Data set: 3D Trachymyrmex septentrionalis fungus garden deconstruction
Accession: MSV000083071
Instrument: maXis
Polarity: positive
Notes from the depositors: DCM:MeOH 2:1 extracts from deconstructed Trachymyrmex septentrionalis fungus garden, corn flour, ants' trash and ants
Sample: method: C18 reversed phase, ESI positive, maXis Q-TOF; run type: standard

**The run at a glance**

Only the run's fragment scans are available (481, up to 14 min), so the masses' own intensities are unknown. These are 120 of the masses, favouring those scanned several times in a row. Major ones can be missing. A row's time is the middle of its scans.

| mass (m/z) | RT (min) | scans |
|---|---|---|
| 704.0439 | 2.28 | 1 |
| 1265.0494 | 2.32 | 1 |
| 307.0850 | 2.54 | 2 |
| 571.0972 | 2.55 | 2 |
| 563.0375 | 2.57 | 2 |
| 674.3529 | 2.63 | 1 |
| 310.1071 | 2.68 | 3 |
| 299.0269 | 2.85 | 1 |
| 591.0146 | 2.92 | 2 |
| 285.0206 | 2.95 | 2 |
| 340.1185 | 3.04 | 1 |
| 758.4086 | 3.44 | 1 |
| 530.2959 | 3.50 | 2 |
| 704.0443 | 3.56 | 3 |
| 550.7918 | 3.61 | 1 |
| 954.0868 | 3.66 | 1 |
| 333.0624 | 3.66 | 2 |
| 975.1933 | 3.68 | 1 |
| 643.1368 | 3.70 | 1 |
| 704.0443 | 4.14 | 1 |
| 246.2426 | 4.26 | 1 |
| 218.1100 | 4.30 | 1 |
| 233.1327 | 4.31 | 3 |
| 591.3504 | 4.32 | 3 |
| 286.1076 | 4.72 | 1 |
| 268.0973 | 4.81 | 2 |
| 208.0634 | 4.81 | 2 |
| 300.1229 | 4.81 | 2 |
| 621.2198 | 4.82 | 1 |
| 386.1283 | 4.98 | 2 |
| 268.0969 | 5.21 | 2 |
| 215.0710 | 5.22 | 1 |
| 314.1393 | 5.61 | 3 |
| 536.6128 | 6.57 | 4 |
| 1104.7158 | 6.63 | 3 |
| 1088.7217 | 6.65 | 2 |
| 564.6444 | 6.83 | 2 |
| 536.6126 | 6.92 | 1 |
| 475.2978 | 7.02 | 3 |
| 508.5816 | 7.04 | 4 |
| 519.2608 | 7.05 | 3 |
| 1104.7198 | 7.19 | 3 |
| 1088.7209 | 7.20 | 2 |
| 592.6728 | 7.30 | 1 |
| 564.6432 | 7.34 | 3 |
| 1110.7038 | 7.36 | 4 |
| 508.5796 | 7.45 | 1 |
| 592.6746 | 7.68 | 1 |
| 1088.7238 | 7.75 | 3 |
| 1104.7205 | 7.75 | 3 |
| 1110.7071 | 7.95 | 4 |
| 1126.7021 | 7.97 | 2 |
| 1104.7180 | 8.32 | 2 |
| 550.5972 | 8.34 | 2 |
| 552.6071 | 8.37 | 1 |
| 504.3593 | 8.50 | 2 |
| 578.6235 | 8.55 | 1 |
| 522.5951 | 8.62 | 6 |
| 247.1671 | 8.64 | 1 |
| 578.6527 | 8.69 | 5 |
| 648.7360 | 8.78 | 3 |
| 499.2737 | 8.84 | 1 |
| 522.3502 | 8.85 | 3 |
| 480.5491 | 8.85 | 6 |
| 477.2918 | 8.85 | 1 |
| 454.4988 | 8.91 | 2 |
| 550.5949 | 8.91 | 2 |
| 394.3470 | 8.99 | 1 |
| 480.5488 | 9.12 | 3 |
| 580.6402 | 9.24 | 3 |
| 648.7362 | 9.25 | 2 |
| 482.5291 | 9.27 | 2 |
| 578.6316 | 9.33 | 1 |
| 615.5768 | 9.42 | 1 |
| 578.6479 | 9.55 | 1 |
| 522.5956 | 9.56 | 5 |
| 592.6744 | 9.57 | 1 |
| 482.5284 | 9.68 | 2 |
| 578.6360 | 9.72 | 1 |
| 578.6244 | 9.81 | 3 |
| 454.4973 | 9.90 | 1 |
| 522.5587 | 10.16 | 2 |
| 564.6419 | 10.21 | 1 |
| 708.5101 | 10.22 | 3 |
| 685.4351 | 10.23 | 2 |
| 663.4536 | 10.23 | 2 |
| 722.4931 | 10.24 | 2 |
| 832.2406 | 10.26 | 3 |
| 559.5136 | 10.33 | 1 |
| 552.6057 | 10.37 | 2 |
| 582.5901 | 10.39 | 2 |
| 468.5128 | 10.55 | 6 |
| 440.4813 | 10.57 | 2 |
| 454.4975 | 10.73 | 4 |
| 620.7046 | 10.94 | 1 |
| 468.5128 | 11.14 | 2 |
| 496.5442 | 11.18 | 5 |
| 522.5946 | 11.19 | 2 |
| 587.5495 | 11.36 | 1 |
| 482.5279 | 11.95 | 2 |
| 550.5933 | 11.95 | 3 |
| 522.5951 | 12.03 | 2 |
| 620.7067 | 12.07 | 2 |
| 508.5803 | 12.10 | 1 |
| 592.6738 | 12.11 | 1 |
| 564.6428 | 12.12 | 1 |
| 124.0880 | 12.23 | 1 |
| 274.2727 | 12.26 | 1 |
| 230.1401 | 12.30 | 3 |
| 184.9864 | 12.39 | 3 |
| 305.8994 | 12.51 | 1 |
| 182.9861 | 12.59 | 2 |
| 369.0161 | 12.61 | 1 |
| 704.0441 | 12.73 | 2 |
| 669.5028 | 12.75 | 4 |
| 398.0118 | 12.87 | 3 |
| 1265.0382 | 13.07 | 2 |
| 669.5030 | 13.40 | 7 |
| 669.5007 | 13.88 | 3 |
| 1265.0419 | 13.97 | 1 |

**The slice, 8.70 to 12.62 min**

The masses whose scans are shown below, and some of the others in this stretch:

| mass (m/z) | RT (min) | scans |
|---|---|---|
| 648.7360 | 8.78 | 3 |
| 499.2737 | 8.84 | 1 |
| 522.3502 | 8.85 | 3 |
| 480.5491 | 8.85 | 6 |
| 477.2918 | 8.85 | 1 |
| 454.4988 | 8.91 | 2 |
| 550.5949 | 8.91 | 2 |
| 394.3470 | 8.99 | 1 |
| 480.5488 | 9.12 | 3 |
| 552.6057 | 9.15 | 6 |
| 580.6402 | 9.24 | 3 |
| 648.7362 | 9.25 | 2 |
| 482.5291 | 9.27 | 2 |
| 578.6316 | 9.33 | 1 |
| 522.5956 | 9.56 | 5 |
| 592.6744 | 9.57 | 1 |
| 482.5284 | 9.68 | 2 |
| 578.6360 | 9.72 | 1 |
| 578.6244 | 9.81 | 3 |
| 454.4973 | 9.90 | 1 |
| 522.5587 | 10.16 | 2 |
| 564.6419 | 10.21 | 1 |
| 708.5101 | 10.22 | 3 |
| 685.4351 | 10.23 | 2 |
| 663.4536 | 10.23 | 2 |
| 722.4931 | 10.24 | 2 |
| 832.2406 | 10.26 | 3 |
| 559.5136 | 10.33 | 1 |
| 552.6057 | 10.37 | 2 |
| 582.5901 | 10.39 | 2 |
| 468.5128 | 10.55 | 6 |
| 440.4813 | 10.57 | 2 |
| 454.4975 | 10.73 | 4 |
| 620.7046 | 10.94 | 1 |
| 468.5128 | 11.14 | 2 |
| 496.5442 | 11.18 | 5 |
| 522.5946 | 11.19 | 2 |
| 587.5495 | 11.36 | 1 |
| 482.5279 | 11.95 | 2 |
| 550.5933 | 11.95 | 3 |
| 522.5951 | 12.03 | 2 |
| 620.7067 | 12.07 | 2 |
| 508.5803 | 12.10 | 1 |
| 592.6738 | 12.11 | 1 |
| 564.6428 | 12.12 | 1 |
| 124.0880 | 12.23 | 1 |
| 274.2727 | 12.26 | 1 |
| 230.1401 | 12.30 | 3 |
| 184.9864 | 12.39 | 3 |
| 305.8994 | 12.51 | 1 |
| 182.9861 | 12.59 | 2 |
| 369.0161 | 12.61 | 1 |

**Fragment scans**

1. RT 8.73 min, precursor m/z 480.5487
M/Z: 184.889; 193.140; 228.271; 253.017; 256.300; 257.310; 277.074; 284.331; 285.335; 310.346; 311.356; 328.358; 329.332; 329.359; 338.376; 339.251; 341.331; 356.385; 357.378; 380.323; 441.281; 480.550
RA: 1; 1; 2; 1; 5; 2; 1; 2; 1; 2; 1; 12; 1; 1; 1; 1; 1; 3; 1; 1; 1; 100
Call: Ion formula probably C33H70N+. A better scan would help confirm this.

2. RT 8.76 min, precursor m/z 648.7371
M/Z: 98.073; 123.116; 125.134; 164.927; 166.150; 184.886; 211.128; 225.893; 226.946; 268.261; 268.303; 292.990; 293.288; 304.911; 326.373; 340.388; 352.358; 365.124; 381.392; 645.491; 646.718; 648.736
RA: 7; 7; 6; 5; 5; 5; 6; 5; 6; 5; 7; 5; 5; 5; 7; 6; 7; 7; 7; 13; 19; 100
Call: Ion formula probably C45H94N+.

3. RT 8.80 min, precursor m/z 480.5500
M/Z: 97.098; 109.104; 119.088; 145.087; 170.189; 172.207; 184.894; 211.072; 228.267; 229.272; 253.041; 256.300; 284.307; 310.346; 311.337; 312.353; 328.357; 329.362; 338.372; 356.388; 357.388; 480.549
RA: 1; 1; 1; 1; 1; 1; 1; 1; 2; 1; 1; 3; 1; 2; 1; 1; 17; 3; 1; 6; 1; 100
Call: Ion formula probably C33H70N+. A better scan would help confirm this.

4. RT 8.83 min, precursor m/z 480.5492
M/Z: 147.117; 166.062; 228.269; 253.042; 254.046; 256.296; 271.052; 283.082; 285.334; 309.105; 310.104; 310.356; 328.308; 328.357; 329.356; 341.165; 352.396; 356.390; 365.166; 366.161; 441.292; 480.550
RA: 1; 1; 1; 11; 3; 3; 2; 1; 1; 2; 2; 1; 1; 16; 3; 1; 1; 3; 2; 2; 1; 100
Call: Ion formula probably C33H70N+. A better scan would help confirm this.

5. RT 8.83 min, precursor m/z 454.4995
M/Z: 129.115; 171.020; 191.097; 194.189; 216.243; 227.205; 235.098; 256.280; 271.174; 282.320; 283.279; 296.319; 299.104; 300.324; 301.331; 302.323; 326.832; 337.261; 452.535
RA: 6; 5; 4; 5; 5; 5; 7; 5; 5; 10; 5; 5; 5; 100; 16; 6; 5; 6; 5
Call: Ion formula probably C30H64NO+. A better scan would help confirm this.

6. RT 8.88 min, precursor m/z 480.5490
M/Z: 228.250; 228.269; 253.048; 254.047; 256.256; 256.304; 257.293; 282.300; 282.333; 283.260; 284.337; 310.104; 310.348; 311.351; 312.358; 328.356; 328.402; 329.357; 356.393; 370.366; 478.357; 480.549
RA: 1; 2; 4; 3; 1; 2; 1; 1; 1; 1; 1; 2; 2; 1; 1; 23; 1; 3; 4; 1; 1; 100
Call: Ion formula probably C33H70N+. A better scan would help confirm this.

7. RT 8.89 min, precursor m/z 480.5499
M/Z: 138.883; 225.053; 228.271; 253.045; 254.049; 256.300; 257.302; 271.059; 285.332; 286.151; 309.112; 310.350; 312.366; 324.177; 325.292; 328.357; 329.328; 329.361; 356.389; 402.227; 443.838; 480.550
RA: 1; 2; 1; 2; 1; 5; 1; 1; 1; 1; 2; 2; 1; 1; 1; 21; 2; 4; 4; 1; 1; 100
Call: Ion formula probably C33H70N+. A better scan would help confirm this.

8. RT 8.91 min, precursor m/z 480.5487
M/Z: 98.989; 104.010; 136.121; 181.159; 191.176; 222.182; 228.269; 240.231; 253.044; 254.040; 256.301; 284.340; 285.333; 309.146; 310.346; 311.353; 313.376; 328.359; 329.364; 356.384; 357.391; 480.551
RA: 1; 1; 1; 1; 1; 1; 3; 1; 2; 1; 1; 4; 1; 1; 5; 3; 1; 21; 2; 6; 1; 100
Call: Ion formula probably C33H70N+. A better scan would help confirm this.

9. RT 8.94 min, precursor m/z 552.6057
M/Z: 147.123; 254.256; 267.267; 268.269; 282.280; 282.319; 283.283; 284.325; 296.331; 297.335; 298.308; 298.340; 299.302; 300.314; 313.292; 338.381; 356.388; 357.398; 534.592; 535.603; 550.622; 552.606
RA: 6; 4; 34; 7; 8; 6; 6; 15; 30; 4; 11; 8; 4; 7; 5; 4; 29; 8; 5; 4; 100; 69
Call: Ion formula probably C37H78NO+.

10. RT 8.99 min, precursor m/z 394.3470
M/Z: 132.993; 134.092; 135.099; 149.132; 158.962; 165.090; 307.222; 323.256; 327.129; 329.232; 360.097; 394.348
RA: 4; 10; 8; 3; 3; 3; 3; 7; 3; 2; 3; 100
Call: Composition C28H44N+; not identified further. A better scan would help confirm this.

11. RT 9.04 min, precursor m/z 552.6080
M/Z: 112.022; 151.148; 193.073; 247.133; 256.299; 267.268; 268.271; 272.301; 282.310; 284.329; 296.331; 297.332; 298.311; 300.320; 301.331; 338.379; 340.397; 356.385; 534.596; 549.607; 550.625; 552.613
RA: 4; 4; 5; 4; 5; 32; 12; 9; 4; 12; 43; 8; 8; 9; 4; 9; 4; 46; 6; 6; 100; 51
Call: Ion formula probably C37H78NO+.

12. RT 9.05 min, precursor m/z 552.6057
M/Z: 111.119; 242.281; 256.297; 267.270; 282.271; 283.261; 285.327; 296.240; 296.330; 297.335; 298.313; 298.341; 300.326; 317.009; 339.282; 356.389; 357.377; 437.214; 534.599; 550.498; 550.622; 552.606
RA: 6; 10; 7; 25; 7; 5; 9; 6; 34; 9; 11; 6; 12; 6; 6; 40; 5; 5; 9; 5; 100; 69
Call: Ion formula probably C37H78NO+. A better scan would help confirm this.

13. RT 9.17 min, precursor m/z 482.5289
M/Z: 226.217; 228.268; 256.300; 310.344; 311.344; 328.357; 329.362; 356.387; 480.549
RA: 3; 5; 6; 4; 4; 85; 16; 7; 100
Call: Ion formula probably C32H68NO+.

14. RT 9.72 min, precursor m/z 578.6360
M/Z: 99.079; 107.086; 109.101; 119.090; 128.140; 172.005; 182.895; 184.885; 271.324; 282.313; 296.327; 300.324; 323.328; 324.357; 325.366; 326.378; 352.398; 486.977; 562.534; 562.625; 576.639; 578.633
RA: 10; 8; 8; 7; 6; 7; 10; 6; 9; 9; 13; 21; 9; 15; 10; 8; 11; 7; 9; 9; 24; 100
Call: Small ions: 109.101 C8H13+, 107.086 C8H11+. Formula: undetermined. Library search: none.

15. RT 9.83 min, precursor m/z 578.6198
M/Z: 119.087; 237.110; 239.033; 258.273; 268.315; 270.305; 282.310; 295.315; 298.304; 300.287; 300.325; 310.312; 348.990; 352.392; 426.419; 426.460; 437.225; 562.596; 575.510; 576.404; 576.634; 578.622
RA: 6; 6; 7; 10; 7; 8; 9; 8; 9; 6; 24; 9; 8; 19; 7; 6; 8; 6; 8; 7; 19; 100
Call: Ion formula probably C39H80NO+. A better scan would help confirm this.

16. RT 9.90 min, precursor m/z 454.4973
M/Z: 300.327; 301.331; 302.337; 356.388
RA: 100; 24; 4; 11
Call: Ion formula probably C30H64NO+.
Peaks: 300.327: C19H42NO+; 356.388: C23H50NO+

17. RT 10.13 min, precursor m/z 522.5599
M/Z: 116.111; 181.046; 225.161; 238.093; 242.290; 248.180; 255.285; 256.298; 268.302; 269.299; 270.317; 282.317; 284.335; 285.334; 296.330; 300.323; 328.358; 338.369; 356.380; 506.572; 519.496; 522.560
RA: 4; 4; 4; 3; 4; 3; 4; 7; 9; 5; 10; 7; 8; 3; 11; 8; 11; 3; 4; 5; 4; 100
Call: Ion formula probably C35H72NO+.

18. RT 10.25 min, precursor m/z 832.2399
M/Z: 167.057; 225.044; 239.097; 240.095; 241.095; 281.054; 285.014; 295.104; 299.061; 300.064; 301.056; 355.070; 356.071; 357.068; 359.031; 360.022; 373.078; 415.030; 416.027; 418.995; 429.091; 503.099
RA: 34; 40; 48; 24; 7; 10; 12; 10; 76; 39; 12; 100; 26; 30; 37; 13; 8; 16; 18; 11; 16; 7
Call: Reads as siloxane background ion.

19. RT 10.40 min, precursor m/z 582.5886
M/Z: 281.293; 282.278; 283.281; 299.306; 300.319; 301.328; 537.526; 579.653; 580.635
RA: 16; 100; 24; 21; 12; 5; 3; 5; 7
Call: Ion formula probably C36H76N3O2+. A better scan would help confirm this.

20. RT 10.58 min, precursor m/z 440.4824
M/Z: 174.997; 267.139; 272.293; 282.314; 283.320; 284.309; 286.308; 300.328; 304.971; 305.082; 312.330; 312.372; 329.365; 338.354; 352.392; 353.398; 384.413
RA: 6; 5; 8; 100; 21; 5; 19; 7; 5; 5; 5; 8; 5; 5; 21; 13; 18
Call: Ion formula probably C29H62NO+. A better scan would help confirm this.

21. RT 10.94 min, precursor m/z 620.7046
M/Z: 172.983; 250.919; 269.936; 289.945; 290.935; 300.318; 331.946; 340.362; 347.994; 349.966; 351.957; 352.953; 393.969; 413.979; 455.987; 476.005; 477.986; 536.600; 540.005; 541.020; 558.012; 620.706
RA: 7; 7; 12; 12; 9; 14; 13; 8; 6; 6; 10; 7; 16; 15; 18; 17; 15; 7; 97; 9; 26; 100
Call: Reads as inorganic or metal-containing ion. A better scan would help confirm this.

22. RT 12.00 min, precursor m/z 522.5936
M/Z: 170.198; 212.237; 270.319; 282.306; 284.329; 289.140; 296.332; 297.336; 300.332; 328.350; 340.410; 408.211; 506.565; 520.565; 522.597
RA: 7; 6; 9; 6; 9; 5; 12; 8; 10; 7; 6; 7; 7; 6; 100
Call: Ion formula probably C36H76N+. A better scan would help confirm this.

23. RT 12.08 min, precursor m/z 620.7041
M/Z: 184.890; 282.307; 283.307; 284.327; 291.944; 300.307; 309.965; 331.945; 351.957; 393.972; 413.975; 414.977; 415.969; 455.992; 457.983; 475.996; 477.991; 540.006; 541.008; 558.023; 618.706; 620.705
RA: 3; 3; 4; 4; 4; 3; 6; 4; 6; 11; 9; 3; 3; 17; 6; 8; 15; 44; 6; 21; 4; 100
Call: Reads as inorganic or metal-containing ion.

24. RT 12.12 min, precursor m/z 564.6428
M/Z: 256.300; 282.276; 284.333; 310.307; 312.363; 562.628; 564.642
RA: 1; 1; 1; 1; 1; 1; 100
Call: Ion formula probably C39H82N+.

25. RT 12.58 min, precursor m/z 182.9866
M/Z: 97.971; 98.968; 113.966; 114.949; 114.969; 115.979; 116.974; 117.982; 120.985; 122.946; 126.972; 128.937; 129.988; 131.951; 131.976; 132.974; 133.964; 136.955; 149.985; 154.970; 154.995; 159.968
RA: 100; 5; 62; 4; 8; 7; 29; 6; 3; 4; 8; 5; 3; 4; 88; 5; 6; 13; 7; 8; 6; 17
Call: Reads as inorganic or metal-containing ion.

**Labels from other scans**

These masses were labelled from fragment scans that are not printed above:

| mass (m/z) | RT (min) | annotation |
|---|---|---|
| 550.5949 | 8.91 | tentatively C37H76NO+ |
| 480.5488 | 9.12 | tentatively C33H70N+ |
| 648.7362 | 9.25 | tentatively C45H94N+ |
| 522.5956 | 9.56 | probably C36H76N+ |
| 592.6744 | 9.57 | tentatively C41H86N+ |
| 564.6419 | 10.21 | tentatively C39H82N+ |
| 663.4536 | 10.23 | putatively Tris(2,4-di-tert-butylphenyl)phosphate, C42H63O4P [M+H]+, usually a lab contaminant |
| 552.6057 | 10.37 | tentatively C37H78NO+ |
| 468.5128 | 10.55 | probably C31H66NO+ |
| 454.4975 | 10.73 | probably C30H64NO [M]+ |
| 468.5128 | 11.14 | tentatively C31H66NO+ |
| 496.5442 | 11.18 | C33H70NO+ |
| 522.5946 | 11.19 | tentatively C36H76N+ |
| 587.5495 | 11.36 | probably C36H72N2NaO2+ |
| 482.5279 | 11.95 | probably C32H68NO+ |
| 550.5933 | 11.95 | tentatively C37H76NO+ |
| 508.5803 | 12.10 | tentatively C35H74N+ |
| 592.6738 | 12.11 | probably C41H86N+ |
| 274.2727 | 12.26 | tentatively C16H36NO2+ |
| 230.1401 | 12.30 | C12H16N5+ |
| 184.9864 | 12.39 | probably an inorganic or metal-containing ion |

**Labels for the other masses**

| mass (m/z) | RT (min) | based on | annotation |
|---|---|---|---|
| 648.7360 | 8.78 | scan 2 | tentatively C45H94N+ |
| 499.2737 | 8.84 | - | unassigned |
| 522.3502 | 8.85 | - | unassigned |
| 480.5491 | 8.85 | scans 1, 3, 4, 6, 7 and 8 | tentatively C33H70N+ |
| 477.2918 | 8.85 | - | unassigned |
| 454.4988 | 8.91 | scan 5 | tentatively C30H64NO+ |
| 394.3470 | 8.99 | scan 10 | probably C28H44N+ |
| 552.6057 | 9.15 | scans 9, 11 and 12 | tentatively C37H78NO+ |
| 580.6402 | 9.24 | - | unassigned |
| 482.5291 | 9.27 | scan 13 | tentatively C32H68NO+ |
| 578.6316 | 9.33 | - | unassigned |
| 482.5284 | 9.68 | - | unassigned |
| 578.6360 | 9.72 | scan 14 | unassigned |
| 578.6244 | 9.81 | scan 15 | tentatively C39H80NO+ |
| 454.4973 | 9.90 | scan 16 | tentatively C30H64NO+ |
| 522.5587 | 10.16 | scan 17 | tentatively C35H72NO+ |
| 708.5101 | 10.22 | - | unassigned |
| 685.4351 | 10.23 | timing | probably [M+Na]+ of the molecule that gives 663.4536 (putatively Tris(2,4-di-tert-butylphenyl)phosphate), usually a lab contaminant |
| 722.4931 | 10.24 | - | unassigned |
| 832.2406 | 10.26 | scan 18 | probably a siloxane background ion |
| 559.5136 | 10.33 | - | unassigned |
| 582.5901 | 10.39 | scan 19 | tentatively C36H76N3O2+ |
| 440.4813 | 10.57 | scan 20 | tentatively C29H62NO+ |
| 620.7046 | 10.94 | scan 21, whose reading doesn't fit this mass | unassigned |
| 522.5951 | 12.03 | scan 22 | tentatively C36H76N+ |
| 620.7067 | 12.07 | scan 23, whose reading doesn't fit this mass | unassigned |
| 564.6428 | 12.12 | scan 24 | tentatively C39H82N+ |
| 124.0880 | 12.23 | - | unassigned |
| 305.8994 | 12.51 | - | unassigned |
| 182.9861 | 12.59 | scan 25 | probably an inorganic or metal-containing ion |
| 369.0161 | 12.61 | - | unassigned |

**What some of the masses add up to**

- At 10.23 min, 2 masses probably come from one molecule, putatively Tris(2,4-di-tert-butylphenyl)phosphate (C42H63O4P), usually a lab contaminant: 663.4536 [M+H]+ and 685.4351 [M+Na]+.